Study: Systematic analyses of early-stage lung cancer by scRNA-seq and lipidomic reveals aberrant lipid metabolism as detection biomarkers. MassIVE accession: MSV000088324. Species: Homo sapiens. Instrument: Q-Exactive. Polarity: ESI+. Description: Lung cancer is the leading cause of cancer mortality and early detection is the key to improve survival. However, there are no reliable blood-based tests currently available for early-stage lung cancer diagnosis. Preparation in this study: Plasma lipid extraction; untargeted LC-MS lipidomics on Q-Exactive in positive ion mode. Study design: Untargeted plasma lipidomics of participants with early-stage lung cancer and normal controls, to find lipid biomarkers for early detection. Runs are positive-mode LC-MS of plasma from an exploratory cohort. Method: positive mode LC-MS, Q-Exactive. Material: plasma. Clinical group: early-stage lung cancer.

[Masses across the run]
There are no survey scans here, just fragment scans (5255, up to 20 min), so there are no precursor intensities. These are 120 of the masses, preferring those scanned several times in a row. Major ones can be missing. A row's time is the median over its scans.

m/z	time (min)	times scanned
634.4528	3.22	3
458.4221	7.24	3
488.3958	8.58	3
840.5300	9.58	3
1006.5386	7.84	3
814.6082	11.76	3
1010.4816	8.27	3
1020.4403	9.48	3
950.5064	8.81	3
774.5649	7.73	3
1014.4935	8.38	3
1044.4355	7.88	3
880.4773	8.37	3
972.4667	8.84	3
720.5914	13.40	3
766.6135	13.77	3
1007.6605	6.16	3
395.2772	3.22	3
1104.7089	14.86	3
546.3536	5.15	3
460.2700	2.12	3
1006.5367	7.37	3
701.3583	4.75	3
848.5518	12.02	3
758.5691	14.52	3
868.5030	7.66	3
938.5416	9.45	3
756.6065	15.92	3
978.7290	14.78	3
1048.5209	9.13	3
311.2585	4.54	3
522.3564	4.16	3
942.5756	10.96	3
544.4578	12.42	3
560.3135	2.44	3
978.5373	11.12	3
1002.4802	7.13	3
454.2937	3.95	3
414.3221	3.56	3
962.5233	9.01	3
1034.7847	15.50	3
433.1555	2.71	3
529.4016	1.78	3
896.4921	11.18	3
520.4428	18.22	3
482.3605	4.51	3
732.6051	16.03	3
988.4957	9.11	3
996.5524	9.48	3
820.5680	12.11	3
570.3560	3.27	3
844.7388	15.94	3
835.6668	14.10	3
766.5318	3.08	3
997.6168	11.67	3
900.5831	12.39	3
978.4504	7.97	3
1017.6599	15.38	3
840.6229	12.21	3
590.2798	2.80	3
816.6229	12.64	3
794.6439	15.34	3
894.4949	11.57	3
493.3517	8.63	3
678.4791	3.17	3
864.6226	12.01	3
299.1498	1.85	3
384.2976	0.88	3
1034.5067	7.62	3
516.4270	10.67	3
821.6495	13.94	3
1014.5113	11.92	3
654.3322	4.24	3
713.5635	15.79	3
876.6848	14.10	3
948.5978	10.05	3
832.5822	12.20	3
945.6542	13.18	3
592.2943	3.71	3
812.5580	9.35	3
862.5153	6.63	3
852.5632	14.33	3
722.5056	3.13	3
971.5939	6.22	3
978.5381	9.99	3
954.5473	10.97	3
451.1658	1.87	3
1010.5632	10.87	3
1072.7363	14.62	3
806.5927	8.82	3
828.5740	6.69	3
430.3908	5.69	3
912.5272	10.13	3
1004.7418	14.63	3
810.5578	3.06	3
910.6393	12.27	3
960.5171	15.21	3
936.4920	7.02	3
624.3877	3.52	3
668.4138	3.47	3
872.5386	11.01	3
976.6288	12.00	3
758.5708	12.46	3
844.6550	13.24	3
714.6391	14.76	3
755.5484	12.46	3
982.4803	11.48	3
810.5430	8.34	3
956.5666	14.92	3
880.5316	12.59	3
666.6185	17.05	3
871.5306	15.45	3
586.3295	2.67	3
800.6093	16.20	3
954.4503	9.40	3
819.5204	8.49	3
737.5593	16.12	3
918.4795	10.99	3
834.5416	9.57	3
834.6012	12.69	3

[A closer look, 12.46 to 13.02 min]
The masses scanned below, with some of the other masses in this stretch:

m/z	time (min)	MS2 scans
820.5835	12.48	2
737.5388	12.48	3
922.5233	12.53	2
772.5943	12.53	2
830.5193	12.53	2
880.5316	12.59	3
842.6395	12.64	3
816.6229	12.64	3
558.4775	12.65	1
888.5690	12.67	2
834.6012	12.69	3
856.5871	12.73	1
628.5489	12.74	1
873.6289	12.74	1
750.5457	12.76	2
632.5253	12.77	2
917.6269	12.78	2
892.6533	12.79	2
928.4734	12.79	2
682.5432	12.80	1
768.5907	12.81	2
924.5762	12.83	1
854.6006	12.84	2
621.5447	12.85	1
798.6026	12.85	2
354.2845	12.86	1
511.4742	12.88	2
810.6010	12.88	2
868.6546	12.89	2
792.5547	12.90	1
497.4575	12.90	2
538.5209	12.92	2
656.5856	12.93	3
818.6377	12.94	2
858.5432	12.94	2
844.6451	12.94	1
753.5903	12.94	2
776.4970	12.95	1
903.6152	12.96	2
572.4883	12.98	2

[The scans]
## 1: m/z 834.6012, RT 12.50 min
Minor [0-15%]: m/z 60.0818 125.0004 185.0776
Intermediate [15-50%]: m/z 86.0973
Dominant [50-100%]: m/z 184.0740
Lipid: PC 40:6 (C48H84NO8P, [M+H]+). Sum composition; the individual chains are not resolved.
Peaks: 125.0004: C2H6O4P+; 86.0973: C5H12N+

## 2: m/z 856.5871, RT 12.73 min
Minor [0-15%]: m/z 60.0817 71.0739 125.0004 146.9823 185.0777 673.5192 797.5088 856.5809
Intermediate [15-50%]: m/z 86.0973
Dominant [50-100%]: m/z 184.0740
This mass peaks at the same time as that of scan 1, and the two masses fit one molecule, C48H84NO8P, as [M+H]+ there and [M+Na]+ here. Without that clue: [M+H]+ of PC 42:9, C50H82NO8P. (p = 0.97).
Peaks: 856.5809: C50H83NO8P+ precursor; 125.0004: C2H6O4P+; 86.0973: C5H12N+

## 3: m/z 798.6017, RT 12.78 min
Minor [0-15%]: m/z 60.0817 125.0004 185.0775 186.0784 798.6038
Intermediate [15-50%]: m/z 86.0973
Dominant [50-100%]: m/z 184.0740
Ion formula C45H85NO8P+; adduct and structure open. (p = 0.99). Likely class: Glycerophospholipids.
Peaks: 798.6038: C45H85NO8P+ precursor; 125.0004: C2H6O4P+; 86.0973: C5H12N+

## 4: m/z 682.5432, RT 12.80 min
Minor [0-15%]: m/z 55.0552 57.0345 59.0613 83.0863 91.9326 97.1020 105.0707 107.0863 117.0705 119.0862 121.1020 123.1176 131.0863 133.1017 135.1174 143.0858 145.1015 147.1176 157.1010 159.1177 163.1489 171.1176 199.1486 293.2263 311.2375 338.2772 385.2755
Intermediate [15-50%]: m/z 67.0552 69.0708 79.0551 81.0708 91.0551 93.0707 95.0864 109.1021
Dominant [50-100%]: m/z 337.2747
[M+NH4]+ of DG 18:2_22:6, C43H68O5 (rule-based lipid annotation). Chain lengths come from the fragments; sn-positions and double-bond positions are open.
Peaks: 385.2755: C25H37O3+; 337.2747: C21H37O3+; 311.2375: C22H31O+; 293.2263: C22H29+; 199.1486: C15H19+; 171.1176: C13H15+; 163.1489: C12H19+; 159.1177: C12H15+; 147.1176: C11H15+; 145.1015: C11H13+; 143.0858: C11H11+; 135.1174: C10H15+; 133.1017: C10H13+; 131.0863: C10H11+; 123.1176: C9H15+; 121.1020: C9H13+; 119.0862: C9H11+; 117.0705: C9H9+; 109.1021: C8H13+; 107.0863: C8H11+; 105.0707: C8H9+; 97.1020: C7H13+; 95.0864: C7H11+; 93.0707: C7H9+; 91.0551: C7H7+; 83.0863: C6H11+; 81.0708: C6H9+; 79.0551: C6H7+; 69.0708: C5H9+; 67.0552: C5H7+; 57.0345: C3H5O+; 55.0552: C4H7+

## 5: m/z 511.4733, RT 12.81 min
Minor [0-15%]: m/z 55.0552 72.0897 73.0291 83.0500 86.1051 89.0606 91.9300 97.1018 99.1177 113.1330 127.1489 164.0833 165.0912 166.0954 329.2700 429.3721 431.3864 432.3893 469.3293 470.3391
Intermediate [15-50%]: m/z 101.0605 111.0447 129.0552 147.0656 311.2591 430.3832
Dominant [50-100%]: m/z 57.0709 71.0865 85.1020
Ion formula C32H63O4+; adduct and structure open. (p = 0.99).
Peaks: 329.2700: C19H37O4+; 311.2591: C19H35O3+; 165.0912: C10H13O2+; 147.0656: C6H11O4+; 129.0552: C6H9O3+; 113.1330: C8H17+; 111.0447: C6H7O2+; 101.0605: C5H9O2+; 99.1177: C7H15+; 85.1020: C6H13+; 83.0500: C5H7O+; 71.0865: C5H11+; 57.0709: C4H9+

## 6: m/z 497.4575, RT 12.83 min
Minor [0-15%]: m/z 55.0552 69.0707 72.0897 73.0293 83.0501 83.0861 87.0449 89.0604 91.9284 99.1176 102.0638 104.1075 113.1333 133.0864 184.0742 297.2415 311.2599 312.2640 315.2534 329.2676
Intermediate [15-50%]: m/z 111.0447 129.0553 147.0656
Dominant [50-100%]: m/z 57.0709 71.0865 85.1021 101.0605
Ion formula C31H61O4+; adduct and structure open. (p = 0.99). Likely class: Fatty Acyls.
Peaks: 315.2534: C18H35O4+; 311.2599: C19H35O3+; 147.0656: C6H11O4+; 129.0553: C6H9O3+; 113.1333: C8H17+; 111.0447: C6H7O2+; 101.0605: C5H9O2+; 99.1176: C7H15+; 85.1021: C6H13+; 83.0501: C5H7O+; 71.0865: C5H11+; 57.0709: C4H9+; 55.0552: C4H7+

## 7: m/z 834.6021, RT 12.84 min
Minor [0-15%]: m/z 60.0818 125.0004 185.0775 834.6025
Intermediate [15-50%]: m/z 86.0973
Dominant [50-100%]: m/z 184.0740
phosphatidylcholine; PC 40:6; C48H84NO8P; [M+H]+. Only the total of carbons and double bonds is known.
Peaks: 834.6025: C48H85NO8P+ precursor; 125.0004: C2H6O4P+; 86.0973: C5H12N+

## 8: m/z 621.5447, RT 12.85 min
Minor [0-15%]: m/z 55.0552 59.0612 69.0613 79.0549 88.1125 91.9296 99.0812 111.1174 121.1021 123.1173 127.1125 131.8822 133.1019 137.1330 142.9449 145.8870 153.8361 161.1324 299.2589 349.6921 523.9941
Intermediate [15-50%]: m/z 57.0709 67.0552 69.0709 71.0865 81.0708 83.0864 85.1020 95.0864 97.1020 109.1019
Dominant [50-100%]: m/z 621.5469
Ion formula C39H73O5+; adduct and structure open. (p = 0.98).
Peaks: 621.5469: C39H73O5+ precursor; 299.2589: C18H35O3+; 161.1324: C12H17+; 137.1330: C10H17+; 133.1019: C10H13+; 127.1125: C8H15O+; 123.1173: C9H15+; 121.1021: C9H13+; 111.1174: C8H15+; 109.1019: C8H13+; 99.0812: C6H11O+; 97.1020: C7H13+; 95.0864: C7H11+; 85.1020: C6H13+; 83.0864: C6H11+; 81.0708: C6H9+; 79.0549: C6H7+; 71.0865: C5H11+; 69.0709: C5H9+; 67.0552: C5H7+; 57.0709: C4H9+; 55.0552: C4H7+

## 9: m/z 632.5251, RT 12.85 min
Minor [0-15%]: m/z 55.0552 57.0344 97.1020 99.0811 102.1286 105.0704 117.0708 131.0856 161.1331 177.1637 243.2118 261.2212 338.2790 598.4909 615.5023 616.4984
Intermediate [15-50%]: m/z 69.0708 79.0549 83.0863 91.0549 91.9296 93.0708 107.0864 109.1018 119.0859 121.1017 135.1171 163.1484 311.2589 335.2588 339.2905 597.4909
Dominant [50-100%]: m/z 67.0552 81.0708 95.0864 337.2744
The fragments point to diacylglycerol: DG 18:2_18:3, C39H66O5, [M+NH4]+.
Peaks: 616.4984: C38H66NO5+; 615.5023: C39H67O5+; 598.4909: C38H64NO4+; 597.4909: C39H65O4+; 339.2905: C21H39O3+; 337.2744: C21H37O3+; 335.2588: C21H35O3+; 311.2589: C19H35O3+; 243.2118: C18H27+; 163.1484: C12H19+; 161.1331: C12H17+; 135.1171: C10H15+; 131.0856: C10H11+; 121.1017: C9H13+; 119.0859: C9H11+; 117.0708: C9H9+; 109.1018: C8H13+; 107.0864: C8H11+; 105.0704: C8H9+; 102.1286: C6H16N+; 99.0811: C6H11O+; 97.1020: C7H13+; 95.0864: C7H11+; 93.0708: C7H9+; 91.0549: C7H7+; 83.0863: C6H11+; 81.0708: C6H9+; 79.0549: C6H7+; 69.0708: C5H9+; 67.0552: C5H7+; 57.0344: C3H5O+; 55.0552: C4H7+

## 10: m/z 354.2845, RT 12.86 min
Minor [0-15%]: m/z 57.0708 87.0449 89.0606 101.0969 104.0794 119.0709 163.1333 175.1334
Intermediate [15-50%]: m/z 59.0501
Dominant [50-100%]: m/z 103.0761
Likely formula C17H36O6 ([M+NH4]+, ion C17H40NO6+). (p = 0.95). Likely class: Organooxygen compounds.
Peaks: 175.1334: C9H19O3+; 103.0761: C5H11O2+; 87.0449: C4H7O2+; 59.0501: C3H7O+
Possible structures for C17H36O6 [M+NH4]+ (probability): CCCCOCCOCCOCOCCOCCOCCCC (0.42); something else (0.58)

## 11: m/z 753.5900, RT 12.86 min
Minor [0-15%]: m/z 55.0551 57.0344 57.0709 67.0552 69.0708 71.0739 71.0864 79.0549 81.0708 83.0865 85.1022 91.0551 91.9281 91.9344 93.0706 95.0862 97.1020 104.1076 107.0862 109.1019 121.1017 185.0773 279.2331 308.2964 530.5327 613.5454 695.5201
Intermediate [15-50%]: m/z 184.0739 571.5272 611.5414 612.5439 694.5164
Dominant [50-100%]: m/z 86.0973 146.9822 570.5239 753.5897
[M+Na]+ of SM 36:1;O2, C41H83N2O6P. (p = 0.91).
Peaks: 753.5897: C41H83N2NaO6P+ precursor; 694.5164: C38H74NNaO6P+; 146.9822: C2H5NaO4P+; 97.1020: C7H13+; 95.0862: C7H11+; 93.0706: C7H9+; 86.0973: C5H12N+; 85.1022: C6H13+; 83.0865: C6H11+; 81.0708: C6H9+; 79.0549: C6H7+; 71.0864: C5H11+; 69.0708: C5H9+; 67.0552: C5H7+; 57.0709: C4H9+; 57.0344: C3H5O+; 55.0551: C4H7+

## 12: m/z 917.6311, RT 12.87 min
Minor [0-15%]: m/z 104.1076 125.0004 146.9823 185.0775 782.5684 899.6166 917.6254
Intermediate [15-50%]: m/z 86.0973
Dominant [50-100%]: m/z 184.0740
Ion formula C48H90N2O12P+; adduct and structure open. (p = 0.96). Likely class: Glycerophospholipids.
Peaks: 917.6254: C48H90N2O12P+ precursor; 125.0004: C2H6O4P+; 86.0973: C5H12N+

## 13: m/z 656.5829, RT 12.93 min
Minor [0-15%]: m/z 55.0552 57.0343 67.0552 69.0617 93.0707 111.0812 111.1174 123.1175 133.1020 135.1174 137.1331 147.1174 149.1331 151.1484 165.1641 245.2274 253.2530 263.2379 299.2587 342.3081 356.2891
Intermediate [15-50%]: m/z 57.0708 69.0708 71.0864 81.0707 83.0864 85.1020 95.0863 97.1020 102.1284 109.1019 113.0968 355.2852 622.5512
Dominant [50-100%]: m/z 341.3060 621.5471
Ion formula C39H78NO6+; adduct and structure open. (p = 1.00). Likely class: Glycerolipids.
Peaks: 621.5471: C39H73O5+; 355.2852: C21H39O4+; 341.3060: C21H41O3+; 299.2587: C18H35O3+; 253.2530: C17H33O+; 245.2274: C18H29+; 135.1174: C10H15+; 133.1020: C10H13+; 123.1175: C9H15+; 113.0968: C7H13O+; 111.1174: C8H15+; 109.1019: C8H13+; 97.1020: C7H13+; 95.0863: C7H11+; 85.1020: C6H13+; 83.0864: C6H11+; 81.0707: C6H9+; 71.0864: C5H11+; 69.0708: C5H9+; 67.0552: C5H7+; 57.0708: C4H9+; 55.0552: C4H7+

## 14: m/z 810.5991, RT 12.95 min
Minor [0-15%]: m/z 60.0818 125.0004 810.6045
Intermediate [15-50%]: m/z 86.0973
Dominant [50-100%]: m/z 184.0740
Level 3: PC 38:4 | C46H84NO8P | [M+H]+. Sum composition; the individual chains are not resolved.
Peaks: 810.6045: C46H85NO8P+ precursor; 125.0004: C2H6O4P+; 86.0973: C5H12N+

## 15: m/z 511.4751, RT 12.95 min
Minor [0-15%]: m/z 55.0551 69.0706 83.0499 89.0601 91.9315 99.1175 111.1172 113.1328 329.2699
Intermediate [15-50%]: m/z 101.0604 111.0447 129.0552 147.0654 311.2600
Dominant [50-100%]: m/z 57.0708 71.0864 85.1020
Ion formula C32H63O4+; adduct and structure open. (p = 0.98). Likely class: Fatty Acyls.
Peaks: 329.2699: C19H37O4+; 311.2600: C19H35O3+; 147.0654: C6H11O4+; 129.0552: C6H9O3+; 113.1328: C8H17+; 111.0447: C6H7O2+; 101.0604: C5H9O2+; 99.1175: C7H15+; 85.1020: C6H13+; 71.0864: C5H11+; 57.0708: C4H9+; 55.0551: C4H7+

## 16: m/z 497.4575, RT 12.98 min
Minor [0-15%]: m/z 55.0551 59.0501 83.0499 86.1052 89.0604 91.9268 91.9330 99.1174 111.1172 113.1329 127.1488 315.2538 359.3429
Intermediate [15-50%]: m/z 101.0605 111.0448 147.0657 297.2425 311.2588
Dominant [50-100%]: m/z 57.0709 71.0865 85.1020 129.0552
Ion formula C31H61O4+; adduct and structure open. (p = 0.99). Likely class: Fatty Acyls.
Peaks: 315.2538: C18H35O4+; 311.2588: C19H35O3+; 297.2425: C18H33O3+; 147.0657: C6H11O4+; 129.0552: C6H9O3+; 113.1329: C8H17+; 111.0448: C6H7O2+; 101.0605: C5H9O2+; 99.1174: C7H15+; 85.1020: C6H13+; 83.0499: C5H7O+; 71.0865: C5H11+; 57.0709: C4H9+; 55.0551: C4H7+

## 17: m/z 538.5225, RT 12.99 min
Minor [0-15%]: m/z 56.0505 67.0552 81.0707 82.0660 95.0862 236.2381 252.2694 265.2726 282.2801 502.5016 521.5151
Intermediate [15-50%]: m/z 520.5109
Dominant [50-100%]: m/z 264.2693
The fragments point to ceramide: Cer 18:1;O2/16:0, C34H67NO3, [M+H]+.
Peaks: 520.5109: C34H66NO2+; 282.2801: C18H36NO+; 264.2693: C18H34N+; 252.2694: C17H34N+; 236.2381: C16H30N+; 82.0660: C5H8N+

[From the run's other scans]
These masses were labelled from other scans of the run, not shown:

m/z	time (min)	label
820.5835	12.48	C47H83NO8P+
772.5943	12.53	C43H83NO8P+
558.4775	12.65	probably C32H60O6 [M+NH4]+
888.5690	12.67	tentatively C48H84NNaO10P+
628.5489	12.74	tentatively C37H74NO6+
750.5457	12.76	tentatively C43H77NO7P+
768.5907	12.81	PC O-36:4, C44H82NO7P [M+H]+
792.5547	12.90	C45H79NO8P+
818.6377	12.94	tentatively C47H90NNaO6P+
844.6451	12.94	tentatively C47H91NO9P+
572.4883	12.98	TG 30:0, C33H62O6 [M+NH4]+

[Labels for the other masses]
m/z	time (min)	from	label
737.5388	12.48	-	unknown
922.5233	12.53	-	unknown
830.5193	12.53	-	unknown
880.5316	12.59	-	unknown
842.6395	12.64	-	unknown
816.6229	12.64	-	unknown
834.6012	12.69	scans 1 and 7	PC 40:6, C48H84NO8P [M+H]+
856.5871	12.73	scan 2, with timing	PC 42:9, C50H82NO8P [M+H]+, though it may just be [M+Na]+ of the molecule that gives 834.6012 (PC 40:6)
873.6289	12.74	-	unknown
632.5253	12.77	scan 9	DG 18:2_18:3, C39H66O5 [M+NH4]+
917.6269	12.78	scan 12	C48H90N2O12P+
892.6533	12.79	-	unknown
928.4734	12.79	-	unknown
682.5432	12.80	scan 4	DG 18:2_22:6, C43H68O5 [M+NH4]+
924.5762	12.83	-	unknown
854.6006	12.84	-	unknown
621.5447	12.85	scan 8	C39H73O5+
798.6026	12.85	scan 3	C45H85NO8P+
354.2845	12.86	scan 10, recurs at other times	probably C17H36O6 [M+NH4]+ (perhaps background, or a peak's tail)
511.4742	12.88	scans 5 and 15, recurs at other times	C32H63O4+ (perhaps background, or a peak's tail)
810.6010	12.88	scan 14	PC 38:4, C46H84NO8P [M+H]+
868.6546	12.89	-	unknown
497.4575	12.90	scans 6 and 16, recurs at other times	C31H61O4+ (perhaps background, or a peak's tail)
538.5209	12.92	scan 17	Cer 18:1;O2/16:0, C34H67NO3 [M+H]+
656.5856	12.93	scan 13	C39H78NO6+
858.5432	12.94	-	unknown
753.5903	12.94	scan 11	SM 36:1;O2, C41H83N2O6P [M+Na]+
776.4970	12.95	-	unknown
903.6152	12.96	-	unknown